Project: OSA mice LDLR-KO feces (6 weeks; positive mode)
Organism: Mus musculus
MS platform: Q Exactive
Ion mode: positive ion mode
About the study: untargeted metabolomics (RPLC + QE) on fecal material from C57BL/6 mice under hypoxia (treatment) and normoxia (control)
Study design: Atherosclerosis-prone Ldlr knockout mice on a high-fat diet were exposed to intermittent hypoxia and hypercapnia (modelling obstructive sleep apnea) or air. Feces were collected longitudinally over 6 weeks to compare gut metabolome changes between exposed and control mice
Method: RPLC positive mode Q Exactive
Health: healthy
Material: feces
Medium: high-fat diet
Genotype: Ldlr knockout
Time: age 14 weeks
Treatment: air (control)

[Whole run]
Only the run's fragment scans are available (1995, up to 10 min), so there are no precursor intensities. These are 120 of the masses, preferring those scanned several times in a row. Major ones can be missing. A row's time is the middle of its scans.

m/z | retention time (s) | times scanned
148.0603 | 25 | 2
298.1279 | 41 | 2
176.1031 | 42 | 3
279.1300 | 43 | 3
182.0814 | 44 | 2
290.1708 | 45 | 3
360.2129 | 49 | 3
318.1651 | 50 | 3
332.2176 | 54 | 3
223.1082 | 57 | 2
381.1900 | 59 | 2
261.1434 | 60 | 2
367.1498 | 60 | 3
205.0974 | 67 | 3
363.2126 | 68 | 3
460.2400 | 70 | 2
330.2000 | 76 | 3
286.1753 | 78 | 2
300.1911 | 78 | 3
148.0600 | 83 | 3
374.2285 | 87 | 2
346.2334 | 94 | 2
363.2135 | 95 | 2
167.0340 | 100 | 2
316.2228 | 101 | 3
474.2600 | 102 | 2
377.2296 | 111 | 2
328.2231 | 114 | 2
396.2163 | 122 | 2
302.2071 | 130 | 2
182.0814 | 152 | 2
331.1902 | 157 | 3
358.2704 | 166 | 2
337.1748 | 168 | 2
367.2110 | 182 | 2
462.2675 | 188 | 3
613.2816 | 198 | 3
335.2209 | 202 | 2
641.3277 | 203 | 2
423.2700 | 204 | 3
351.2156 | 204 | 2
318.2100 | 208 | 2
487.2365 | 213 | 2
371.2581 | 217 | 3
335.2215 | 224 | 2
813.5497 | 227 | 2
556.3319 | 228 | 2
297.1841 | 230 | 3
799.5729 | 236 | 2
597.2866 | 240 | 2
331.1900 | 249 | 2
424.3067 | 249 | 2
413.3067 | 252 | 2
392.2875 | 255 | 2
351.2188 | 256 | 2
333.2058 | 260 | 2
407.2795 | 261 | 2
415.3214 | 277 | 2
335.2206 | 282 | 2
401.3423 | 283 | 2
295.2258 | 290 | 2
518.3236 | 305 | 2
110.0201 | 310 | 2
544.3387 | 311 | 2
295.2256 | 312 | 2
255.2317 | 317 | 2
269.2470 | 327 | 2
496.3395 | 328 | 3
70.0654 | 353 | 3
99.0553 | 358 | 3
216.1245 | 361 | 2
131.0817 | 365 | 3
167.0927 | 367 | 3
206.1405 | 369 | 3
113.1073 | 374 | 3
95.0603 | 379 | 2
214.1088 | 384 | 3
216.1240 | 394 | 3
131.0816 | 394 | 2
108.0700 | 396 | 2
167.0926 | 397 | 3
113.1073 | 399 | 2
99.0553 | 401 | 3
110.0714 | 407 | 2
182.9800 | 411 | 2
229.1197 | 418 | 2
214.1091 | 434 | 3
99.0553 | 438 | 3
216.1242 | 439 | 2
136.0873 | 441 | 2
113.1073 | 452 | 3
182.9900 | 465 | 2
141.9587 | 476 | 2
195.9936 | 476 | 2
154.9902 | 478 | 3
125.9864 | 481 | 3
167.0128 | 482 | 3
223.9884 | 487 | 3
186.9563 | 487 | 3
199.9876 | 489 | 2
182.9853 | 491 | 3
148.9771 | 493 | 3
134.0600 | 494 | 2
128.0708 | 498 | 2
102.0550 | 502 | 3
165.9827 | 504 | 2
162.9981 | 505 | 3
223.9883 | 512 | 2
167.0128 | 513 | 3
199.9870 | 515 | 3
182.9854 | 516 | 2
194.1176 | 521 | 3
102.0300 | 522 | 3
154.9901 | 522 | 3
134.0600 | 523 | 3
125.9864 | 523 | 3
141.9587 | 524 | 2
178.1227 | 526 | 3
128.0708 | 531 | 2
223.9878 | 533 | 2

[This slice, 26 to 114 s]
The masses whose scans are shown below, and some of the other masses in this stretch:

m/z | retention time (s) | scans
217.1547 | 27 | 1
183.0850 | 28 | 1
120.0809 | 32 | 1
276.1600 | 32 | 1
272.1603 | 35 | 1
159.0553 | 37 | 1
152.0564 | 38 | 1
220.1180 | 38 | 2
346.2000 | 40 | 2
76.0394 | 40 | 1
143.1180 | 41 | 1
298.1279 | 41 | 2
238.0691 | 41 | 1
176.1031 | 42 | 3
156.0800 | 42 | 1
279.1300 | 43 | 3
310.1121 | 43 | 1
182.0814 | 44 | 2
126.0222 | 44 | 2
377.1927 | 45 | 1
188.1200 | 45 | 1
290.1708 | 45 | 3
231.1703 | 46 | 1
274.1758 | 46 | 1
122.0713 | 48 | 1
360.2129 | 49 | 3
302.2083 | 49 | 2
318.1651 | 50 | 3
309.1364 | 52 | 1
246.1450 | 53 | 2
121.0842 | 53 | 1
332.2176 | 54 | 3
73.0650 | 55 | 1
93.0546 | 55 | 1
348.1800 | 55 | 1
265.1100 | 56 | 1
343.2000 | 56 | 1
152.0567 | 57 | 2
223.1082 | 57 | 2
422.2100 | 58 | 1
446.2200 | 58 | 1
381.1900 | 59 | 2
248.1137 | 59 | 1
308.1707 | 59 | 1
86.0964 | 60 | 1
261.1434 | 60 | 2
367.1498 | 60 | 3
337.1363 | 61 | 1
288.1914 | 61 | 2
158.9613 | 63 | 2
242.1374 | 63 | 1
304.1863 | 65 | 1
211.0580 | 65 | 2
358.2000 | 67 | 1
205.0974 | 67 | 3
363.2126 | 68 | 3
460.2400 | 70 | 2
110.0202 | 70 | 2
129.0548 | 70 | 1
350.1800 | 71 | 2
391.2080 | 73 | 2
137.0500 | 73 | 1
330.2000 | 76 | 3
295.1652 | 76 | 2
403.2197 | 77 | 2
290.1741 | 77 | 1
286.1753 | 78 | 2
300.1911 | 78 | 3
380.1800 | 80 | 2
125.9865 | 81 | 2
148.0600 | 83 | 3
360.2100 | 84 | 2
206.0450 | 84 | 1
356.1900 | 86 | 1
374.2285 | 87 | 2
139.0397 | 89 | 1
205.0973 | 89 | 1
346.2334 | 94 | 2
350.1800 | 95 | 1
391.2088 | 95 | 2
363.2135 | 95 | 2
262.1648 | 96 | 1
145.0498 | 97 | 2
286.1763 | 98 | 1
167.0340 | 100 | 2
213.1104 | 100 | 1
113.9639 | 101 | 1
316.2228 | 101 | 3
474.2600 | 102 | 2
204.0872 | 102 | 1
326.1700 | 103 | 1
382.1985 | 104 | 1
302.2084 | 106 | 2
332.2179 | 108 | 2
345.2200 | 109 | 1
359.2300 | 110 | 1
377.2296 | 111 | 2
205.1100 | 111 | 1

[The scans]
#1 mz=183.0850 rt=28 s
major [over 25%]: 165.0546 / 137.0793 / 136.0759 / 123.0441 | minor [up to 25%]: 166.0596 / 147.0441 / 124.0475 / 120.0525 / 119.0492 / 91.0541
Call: [M+H]+ of C9H11NO3, probably Tyrosine, NC(Cc1ccc(O)cc1)C(=O)O. Confidence 0.86. Likely class: Carboxylic acids and derivatives. The selected precursor is its M+1 isotope peak.

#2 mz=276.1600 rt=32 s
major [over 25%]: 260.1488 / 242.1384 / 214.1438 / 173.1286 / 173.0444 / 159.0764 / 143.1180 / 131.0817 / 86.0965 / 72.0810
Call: Best ion formula, uncertain: C16H22NO3+. Much of the strong signal is not assigned to this ion.

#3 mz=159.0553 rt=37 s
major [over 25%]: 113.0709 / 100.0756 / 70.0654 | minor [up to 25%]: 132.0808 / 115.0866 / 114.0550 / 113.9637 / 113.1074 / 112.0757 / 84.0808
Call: By mass alone: 84.0808 C5H10N+. No formula scored well. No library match.

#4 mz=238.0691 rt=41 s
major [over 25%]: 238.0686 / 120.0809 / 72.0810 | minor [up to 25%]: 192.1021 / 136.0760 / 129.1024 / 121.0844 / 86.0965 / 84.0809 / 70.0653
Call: By mass alone: 86.0965 C5H12N+, 84.0809 C5H10N+, 72.0810 C4H10N+, 70.0653 C4H8N+. Possible markers: 86.0965 (leucine or isoleucine immonium), 84.0809 (lysine or pipecolate immonium). No formula scored well. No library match.

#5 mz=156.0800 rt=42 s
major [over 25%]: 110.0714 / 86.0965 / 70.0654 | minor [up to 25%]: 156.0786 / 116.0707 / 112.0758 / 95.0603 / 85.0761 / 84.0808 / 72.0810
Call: No formula scored well. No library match.

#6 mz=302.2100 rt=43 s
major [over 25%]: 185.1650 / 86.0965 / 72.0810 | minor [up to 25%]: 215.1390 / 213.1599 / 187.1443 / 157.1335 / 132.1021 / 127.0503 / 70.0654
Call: Tentatively Val-Ala-Ile, CCC(C)C(NC(=O)C(C)NC(=O)C(N)C(C)C)C(=O)O or a related isomer (C14H27N3O4, [M+H]+). Confidence 0.50. Likely class: Polypeptides.
Peaks: m/z 70.0654 C4H8N+; m/z 72.0810 C4H10N+; m/z 86.0965 C5H12N+; m/z 127.0503 C5H7N2O2+; m/z 132.1021 C6H14NO2+; m/z 157.1335 C8H17N2O+; m/z 185.1650 C10H21N2O+; m/z 187.1443 C9H19N2O2+; m/z 213.1599 C11H21N2O2+ loss of C3H7NO2; m/z 215.1390 C10H19N2O3+ loss of C4H9NO

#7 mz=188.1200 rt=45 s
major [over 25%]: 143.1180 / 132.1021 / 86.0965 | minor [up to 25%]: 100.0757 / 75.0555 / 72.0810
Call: By mass alone: 86.0965 C5H12N+, 72.0810 C4H10N+. Possible markers: 86.0965 (leucine or isoleucine immonium). No formula scored well. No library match.

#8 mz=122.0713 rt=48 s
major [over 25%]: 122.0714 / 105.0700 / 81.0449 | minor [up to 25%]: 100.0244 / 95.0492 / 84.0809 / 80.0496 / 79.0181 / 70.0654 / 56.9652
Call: The ion is C6H8N3+.

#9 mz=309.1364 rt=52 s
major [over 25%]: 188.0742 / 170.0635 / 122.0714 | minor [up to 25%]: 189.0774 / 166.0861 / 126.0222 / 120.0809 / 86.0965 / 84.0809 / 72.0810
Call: [M]+ of C14H21N4O2S; best candidate, uncertain: Cc1ncc(C[n+]2c(CCO)sc(CCO)c2C)c(N)n1. Confidence 0.55. Likely class: Diazines.
Peaks: m/z 72.0810 C4H10N+; m/z 84.0809 C5H10N+; m/z 86.0965 C5H12N+; m/z 120.0809 C8H10N+; m/z 122.0714 C6H8N3+; m/z 166.0861 C9H12NO2+; m/z 170.0635 C8H12NOS+; m/z 188.0742 C8H14NO2S+
Possible structures for C14H21N4O2S [M]+ (probability): Cc1ncc(C[n+]2c(CCO)sc(CCO)c2C)c(N)n1 (0.55); Cc1ncc(C[n+]2c(C(C)O)sc(CCO)c2C)c(N)n1 (0.03); none of these (0.42)

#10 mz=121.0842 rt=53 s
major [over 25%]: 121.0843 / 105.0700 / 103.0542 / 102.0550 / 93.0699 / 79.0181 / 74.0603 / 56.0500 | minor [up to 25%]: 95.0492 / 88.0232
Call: The ion is C8H10N+. The selected precursor is its M+1 isotope peak.

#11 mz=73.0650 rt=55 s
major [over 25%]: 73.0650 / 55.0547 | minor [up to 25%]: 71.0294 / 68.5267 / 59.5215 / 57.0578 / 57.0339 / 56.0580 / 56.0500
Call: Likely formula C4H8O ([M+H]+, ion C4H9O+). Confidence 0.99.
Peaks: m/z 55.0547 C4H7+ loss of H2O; m/z 57.0339 C3H5O+ loss of CH4; m/z 73.0650 C4H9O+ (precursor)
Possible structures for C4H8O [M+H]+ (probability): 2-methylpropanal, CC(C)C=O (0.39); Butanone, CCC(C)=O (0.11); none of these (0.50)

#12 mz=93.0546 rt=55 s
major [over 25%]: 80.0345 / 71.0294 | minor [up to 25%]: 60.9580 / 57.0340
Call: The ion is C3H9O3+. Much of the strong signal is not assigned to this ion.

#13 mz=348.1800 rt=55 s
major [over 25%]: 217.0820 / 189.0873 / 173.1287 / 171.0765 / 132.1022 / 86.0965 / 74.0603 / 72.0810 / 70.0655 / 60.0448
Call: By mass alone: 86.0965 C5H12N+, 74.0603 C3H8NO+, 72.0810 C4H10N+, 70.0655 C4H8N+, 60.0448 C2H6NO+. Possible markers: 86.0965 (leucine or isoleucine immonium), 70.0655 (proline immonium). No formula scored well. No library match.

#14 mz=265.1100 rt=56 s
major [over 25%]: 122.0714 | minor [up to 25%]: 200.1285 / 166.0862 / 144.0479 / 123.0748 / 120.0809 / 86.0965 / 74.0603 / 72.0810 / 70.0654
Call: Best ion formula, uncertain: C12H17N4OS+. Confidence 0.56.
Peaks: m/z 70.0654 C4H8N+; m/z 72.0810 C4H10N+; m/z 74.0603 C3H8NO+; m/z 86.0965 C5H12N+; m/z 120.0809 C8H10N+; m/z 122.0714 C6H8N3+; m/z 144.0479 C6H10NOS+

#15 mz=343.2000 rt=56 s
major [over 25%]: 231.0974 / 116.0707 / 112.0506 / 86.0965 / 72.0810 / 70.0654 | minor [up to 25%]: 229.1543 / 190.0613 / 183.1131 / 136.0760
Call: Tentatively Leu-Asn-Pro, CC(C)CC(N)C(=O)NC(CC(N)=O)C(=O)N1CCCC1C(=O)O or a related isomer (C15H26N4O5, [M+H]+). Confidence 0.51.
Peaks: m/z 70.0654 C4H8N+; m/z 72.0810 C4H10N+; m/z 86.0965 C5H12N+; m/z 112.0506 C4H6N3O+; m/z 116.0707 C5H10NO2+; m/z 136.0760 C8H10NO+; m/z 183.1131 C9H15N2O2+; m/z 229.1543 C11H21N2O3+; m/z 231.0974 C9H15N2O5+
Possible structures for C15H26N4O5 [M+H]+ (probability): Leu-Asn-Pro, CC(C)CC(N)C(=O)NC(CC(N)=O)C(=O)N1CCCC1C(=O)O (0.12); Ile-Asn-Pro, CCC(C)C(N)C(=O)NC(CC(N)=O)C(=O)N1CCCC1C(=O)O (0.06); none of these (0.82)

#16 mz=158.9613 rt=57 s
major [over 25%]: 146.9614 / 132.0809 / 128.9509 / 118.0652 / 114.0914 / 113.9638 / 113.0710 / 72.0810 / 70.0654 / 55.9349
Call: Likely salt cluster ion. Confidence 0.97.

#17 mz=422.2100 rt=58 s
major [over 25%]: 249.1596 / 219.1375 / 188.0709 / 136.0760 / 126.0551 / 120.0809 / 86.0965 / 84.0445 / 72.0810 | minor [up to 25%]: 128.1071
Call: By mass alone: 120.0809 C8H10N+, 86.0965 C5H12N+, 84.0445 C4H6NO+, 72.0810 C4H10N+. Possible markers: 120.0809 (phenylalanine immonium), 86.0965 (leucine or isoleucine immonium), 84.0445 (glutamate or glutamine fragment). Candidate ion formulas, none certain: C21H32N3O4S+ 0.19. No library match.

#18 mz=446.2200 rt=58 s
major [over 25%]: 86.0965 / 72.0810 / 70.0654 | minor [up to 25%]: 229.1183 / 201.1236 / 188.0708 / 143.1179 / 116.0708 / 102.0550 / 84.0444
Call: By mass alone: 116.0708 C5H10NO2+, 102.0550 C4H8NO2+, 86.0965 C5H12N+, 84.0444 C4H6NO+, 72.0810 C4H10N+, 70.0654 C4H8N+. Possible markers: 86.0965 (leucine or isoleucine immonium), 84.0444 (glutamate or glutamine fragment), 70.0654 (proline immonium). No formula scored well. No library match.

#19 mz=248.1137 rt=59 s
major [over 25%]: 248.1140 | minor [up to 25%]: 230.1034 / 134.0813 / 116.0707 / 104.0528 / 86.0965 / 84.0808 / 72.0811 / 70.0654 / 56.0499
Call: Likely formula C11H13N5O2 ([M+H]+, ion C11H14N5O2+). Confidence 0.73.
Peaks: m/z 56.0499 C3H6N+; m/z 70.0654 C4H8N+; m/z 72.0811 C4H10N+; m/z 84.0808 C5H10N+; m/z 116.0707 C5H10NO2+; m/z 230.1034 C11H12N5O+ loss of H2O; m/z 248.1140 C11H14N5O2+ (precursor)

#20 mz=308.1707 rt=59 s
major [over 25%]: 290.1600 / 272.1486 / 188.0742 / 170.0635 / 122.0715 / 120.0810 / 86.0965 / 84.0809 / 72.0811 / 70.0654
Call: Mass differences fit H2O to 290.1600, 2 H2O to 272.1486. By mass alone: 86.0965 C5H12N+, 84.0809 C5H10N+, 72.0811 C4H10N+, 70.0654 C4H8N+. Possible markers: 86.0965 (leucine or isoleucine immonium), 84.0809 (lysine or pipecolate immonium), 70.0654 (proline immonium). No formula scored well. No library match.

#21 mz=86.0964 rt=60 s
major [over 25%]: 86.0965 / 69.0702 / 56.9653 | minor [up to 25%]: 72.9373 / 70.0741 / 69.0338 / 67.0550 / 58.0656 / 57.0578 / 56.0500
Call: Likely formula C5H11N ([M+H]+, ion C5H12N+). Confidence 0.75.
Peaks: m/z 56.0500 C3H6N+ loss of C2H6; m/z 58.0656 C3H8N+ loss of C2H4; m/z 69.0702 C5H9+ loss of NH3; m/z 86.0965 C5H12N+ (precursor)
Possible structures for C5H11N [M+H]+ (probability): Piperidine, C1CCNCC1 (0.08); pentan-2-imine, CCCC(C)=N (0.07); none of these (0.85)

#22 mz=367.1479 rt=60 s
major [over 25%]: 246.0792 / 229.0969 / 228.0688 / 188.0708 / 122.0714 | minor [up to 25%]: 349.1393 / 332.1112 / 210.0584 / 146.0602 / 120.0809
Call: Probably not a sample metabolite as such: calcium adduct ion, CaC17H29NO3S+. Confidence 0.52.

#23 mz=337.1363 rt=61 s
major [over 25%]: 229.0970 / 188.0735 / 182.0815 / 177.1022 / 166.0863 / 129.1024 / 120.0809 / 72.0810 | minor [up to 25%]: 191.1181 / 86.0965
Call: By mass alone: 120.0809 C8H10N+, 86.0965 C5H12N+, 72.0810 C4H10N+. Possible markers: 120.0809 (phenylalanine immonium), 86.0965 (leucine or isoleucine immonium). No formula scored well. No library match.

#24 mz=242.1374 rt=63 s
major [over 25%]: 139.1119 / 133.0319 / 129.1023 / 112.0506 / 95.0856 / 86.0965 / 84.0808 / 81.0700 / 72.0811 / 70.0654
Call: By mass alone: 95.0856 C7H11+, 86.0965 C5H12N+, 84.0808 C5H10N+, 81.0700 C6H9+, 72.0811 C4H10N+, 70.0654 C4H8N+. Possible markers: 86.0965 (leucine or isoleucine immonium), 84.0808 (lysine or pipecolate immonium), 70.0654 (proline immonium). Candidate ion formulas, none certain: C12H20NO4+ 0.10. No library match.

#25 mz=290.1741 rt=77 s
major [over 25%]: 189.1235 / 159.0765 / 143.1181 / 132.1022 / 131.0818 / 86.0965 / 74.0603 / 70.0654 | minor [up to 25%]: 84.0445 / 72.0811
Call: By mass alone: 86.0965 C5H12N+, 84.0445 C4H6NO+, 74.0603 C3H8NO+, 72.0811 C4H10N+, 70.0654 C4H8N+. Possible markers: 86.0965 (leucine or isoleucine immonium), 84.0445 (glutamate or glutamine fragment), 70.0654 (proline immonium). No formula scored well. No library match.

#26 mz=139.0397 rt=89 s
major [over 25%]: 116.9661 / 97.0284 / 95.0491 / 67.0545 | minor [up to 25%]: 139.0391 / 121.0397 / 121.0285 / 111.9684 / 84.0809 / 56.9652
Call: Mass differences fit C2H2O to 97.0284, CO2 to 95.0491. By mass alone: 67.0545 C5H7+. No formula scored well. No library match.

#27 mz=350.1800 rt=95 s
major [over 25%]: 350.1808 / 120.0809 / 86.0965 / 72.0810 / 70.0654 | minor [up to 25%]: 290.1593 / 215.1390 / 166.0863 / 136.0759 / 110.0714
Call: Best ion formula, uncertain: C15H28NO8+. This scan alone may not settle the call. Confidence 0.74.
Peaks: m/z 70.0654 C4H8N+; m/z 72.0810 C4H10N+; m/z 86.0965 C5H12N+; m/z 120.0809 C8H10N+; m/z 136.0759 C8H10NO+; m/z 166.0863 C9H12NO2+; m/z 290.1593 C13H24NO6+ loss of C2H4O2; m/z 350.1808 C15H28NO8+ (precursor)

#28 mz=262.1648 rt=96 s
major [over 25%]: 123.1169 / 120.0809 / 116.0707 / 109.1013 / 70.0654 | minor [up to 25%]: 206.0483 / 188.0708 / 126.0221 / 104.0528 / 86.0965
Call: Best ion formula, uncertain: C12H24NO5+. The call may need more than this one scan. Confidence 0.69.
Peaks: m/z 70.0654 C4H8N+; m/z 86.0965 C5H12N+; m/z 109.1013 C8H13+; m/z 116.0707 C5H10NO2+; m/z 120.0809 C8H10N+; m/z 123.1169 C9H15+

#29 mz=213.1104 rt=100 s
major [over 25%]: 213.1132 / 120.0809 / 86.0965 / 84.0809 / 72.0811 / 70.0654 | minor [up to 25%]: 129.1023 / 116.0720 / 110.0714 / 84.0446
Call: By mass alone: 120.0809 C8H10N+, 84.0809 C5H10N+, 72.0811 C4H10N+, 70.0654 C4H8N+. Possible markers: 120.0809 (phenylalanine immonium), 84.0809 (lysine or pipecolate immonium), 70.0654 (proline immonium). No formula scored well. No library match.

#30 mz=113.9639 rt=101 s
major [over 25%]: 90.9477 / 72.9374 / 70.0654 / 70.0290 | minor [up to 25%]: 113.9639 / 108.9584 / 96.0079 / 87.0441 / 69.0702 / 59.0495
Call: Probably not a sample metabolite as such: iron adduct ion, FeC2H4NO+. Confidence 0.97.

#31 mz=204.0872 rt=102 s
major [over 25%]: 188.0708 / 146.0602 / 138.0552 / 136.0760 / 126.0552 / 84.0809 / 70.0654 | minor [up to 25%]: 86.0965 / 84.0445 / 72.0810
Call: The ion is C8H14NO5+.

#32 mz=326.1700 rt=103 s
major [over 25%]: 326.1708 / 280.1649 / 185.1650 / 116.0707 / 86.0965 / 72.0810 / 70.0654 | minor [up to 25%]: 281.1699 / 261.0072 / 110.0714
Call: Likely formula C15H23N3O5 ([M+H]+, ion C15H24N3O5+). Confidence 0.83.
Peaks: m/z 70.0654 C4H8N+; m/z 72.0810 C4H10N+; m/z 86.0965 C5H12N+; m/z 110.0714 C5H8N3+; m/z 116.0707 C5H10NO2+; m/z 185.1650 C10H21N2O+; m/z 280.1649 C14H22N3O3+ loss of CH2O2; m/z 326.1708 C15H24N3O5+ (precursor)

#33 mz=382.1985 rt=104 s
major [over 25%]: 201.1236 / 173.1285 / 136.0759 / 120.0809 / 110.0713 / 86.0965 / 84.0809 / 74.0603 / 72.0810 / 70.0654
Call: Tentatively Tyr-Thr-Val, CC(C)C(NC(=O)C(NC(=O)C(N)Cc1ccc(O)cc1)C(C)O)C(=O)O or a related isomer (C18H27N3O6, [M+H]+). This scan alone may not settle the call. Confidence 0.51.
Peaks: m/z 70.0654 C4H8N+; m/z 72.0810 C4H10N+; m/z 74.0603 C3H8NO+; m/z 84.0809 C5H10N+; m/z 86.0965 C5H12N+; m/z 110.0713 C5H8N3+; m/z 120.0809 C8H10N+; m/z 136.0759 C8H10NO+; m/z 173.1285 C8H17N2O2+; m/z 201.1236 C9H17N2O3+
Possible structures for C18H27N3O6 [M+H]+ (probability): Tyr-Thr-Val, CC(C)C(NC(=O)C(NC(=O)C(N)Cc1ccc(O)cc1)C(C)O)C(=O)O (0.33); none of these (0.67)

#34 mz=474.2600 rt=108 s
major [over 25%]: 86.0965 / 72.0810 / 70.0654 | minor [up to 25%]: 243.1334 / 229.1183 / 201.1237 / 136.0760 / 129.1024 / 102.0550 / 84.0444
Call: Best ion formula, uncertain: C25H36N3O6+. The call may need more than this one scan. Confidence 0.52.
Peaks: m/z 70.0654 C4H8N+; m/z 72.0810 C4H10N+; m/z 84.0444 C4H6NO+; m/z 86.0965 C5H12N+; m/z 102.0550 C4H8NO2+; m/z 129.1024 C6H13N2O+; m/z 136.0760 C8H10NO+; m/z 201.1237 C9H17N2O3+; m/z 229.1183 C10H17N2O4+; m/z 243.1334 C11H19N2O4+
Possible structures for C25H35N3O6 [M+H]+ (probability): Di-dihydrocaffeoyl spermidine, O=C(CCc1ccc(O)c(O)c1)NCCCCNCCCNC(=O)CCc1ccc(O)c(O)c1 (0.22); NCCCN(CCCCNC(=O)CCc1ccc(O)c(O)c1)C(=O)CCc1ccc(O)c(O)c1 (0.04); NCCCCN(CCCNC(=O)CCc1ccc(O)c(O)c1)C(=O)CCc1ccc(O)c(O)c1 (0.03); NCCCNCCCCN(C(=O)CCc1ccc(O)c(O)c1)C(=O)CCc1ccc(O)c(O)c1 (0.03); none of these (0.68)

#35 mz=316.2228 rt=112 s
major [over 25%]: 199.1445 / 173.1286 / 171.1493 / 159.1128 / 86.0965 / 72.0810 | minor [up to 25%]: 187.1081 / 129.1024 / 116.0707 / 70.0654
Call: Tentatively CC(C)C(N)C(=O)NC(C(=O)NC(C(=O)O)C(C)C)C(C)C or a related isomer (C15H29N3O4, [M+H]+). Confidence 0.68.
Peaks: m/z 70.0654 C4H8N+; m/z 72.0810 C4H10N+; m/z 86.0965 C5H12N+; m/z 116.0707 C5H10NO2+; m/z 129.1024 C6H13N2O+; m/z 159.1128 C7H15N2O2+; m/z 171.1493 C9H19N2O+; m/z 173.1286 C8H17N2O2+; m/z 187.1081 C8H15N2O3+; m/z 199.1445 C10H19N2O2+

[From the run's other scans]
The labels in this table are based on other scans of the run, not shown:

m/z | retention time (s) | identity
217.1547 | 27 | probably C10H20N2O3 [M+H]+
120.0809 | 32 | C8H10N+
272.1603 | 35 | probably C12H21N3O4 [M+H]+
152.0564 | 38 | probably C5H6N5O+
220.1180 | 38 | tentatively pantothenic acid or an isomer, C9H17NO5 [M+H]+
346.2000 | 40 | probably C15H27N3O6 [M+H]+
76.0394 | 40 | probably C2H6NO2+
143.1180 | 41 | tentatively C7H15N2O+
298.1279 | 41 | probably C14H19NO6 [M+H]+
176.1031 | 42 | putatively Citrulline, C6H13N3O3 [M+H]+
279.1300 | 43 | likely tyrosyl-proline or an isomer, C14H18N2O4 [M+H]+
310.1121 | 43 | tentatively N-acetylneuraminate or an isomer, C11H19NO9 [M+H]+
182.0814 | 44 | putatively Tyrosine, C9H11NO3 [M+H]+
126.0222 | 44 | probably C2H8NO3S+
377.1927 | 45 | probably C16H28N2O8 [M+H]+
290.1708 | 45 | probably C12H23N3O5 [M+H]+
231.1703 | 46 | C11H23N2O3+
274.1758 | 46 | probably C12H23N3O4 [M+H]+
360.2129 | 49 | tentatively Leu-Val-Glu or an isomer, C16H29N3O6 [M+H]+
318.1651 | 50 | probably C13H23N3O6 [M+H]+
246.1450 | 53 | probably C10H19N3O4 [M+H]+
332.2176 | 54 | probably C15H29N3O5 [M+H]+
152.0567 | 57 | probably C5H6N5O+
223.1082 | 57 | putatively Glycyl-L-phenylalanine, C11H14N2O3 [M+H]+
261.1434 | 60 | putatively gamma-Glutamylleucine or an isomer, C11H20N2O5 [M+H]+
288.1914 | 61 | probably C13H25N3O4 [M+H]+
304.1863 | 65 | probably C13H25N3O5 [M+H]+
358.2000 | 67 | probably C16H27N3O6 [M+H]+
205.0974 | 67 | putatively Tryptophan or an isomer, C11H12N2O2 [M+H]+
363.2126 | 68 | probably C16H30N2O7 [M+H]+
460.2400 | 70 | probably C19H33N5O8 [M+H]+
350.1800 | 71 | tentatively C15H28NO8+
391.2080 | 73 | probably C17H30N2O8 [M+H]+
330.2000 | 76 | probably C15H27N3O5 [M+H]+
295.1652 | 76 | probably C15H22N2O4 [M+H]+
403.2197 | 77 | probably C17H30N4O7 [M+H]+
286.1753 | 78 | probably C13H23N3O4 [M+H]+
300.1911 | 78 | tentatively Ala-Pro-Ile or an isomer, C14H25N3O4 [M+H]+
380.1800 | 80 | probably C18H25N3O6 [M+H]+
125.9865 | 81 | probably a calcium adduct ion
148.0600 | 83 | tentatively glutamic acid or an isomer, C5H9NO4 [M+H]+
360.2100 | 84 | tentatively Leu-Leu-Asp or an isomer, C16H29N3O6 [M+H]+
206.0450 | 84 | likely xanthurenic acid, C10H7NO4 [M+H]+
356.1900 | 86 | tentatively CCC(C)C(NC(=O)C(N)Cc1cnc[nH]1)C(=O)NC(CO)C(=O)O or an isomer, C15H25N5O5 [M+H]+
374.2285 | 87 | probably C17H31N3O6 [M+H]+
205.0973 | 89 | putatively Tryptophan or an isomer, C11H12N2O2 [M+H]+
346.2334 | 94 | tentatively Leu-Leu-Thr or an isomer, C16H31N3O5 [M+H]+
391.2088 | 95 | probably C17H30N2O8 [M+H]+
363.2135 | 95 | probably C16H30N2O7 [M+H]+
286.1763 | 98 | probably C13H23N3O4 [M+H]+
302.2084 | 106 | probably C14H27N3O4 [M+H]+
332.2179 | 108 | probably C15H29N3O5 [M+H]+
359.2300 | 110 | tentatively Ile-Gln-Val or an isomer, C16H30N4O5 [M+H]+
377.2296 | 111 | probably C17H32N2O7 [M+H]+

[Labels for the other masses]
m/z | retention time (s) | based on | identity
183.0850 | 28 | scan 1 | perhaps an isotope peak of C9H12NO3+
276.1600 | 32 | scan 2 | tentatively C16H22NO3+ (the spectrum may be mixed)
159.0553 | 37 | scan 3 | unknown
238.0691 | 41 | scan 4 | unknown
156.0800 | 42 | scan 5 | unknown
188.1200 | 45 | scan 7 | unknown
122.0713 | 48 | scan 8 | probably C6H8N3+
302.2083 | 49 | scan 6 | tentatively Val-Ala-Ile or an isomer, C14H27N3O4 [M+H]+
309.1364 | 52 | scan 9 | tentatively Cc1ncc(C[n+]2c(CCO)sc(CCO)c2C)c(N)n1, C14H21N4O2S [M]+
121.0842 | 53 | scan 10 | perhaps an isotope peak of C8H10N+
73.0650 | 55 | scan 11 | probably C4H8O [M+H]+
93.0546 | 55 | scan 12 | probably C3H9O3+ (the spectrum may be mixed)
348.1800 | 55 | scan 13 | unknown
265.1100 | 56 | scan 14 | tentatively C12H17N4OS+
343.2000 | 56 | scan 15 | tentatively Leu-Asn-Pro or an isomer, C15H26N4O5 [M+H]+
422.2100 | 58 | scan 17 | unknown
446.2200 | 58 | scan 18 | unknown
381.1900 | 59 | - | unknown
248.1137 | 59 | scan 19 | probably C11H13N5O2 [M+H]+
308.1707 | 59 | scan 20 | unknown
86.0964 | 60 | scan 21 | probably C5H11N [M+H]+
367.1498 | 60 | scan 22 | probably a calcium adduct ion
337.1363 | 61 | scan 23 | unknown
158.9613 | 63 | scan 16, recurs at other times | probably a salt cluster ion (perhaps background, or a peak's tail)
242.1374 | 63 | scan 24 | unknown
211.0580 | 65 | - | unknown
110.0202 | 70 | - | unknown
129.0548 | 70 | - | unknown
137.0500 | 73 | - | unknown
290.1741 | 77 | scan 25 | unknown
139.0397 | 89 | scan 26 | unknown
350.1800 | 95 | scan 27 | tentatively C15H28NO8+
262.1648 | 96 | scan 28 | tentatively C12H24NO5+
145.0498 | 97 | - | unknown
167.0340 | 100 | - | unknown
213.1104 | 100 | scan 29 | unknown
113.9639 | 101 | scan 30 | probably an iron adduct ion
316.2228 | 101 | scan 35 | tentatively CC(C)C(N)C(=O)NC(C(=O)NC(C(=O)O)C(C)C)C(C)C or an isomer, C15H29N3O4 [M+H]+
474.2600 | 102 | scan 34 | tentatively C25H36N3O6+
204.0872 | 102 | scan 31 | probably C8H14NO5+
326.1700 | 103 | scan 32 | probably C15H23N3O5 [M+H]+
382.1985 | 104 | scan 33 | tentatively Tyr-Thr-Val or an isomer, C18H27N3O6 [M+H]+
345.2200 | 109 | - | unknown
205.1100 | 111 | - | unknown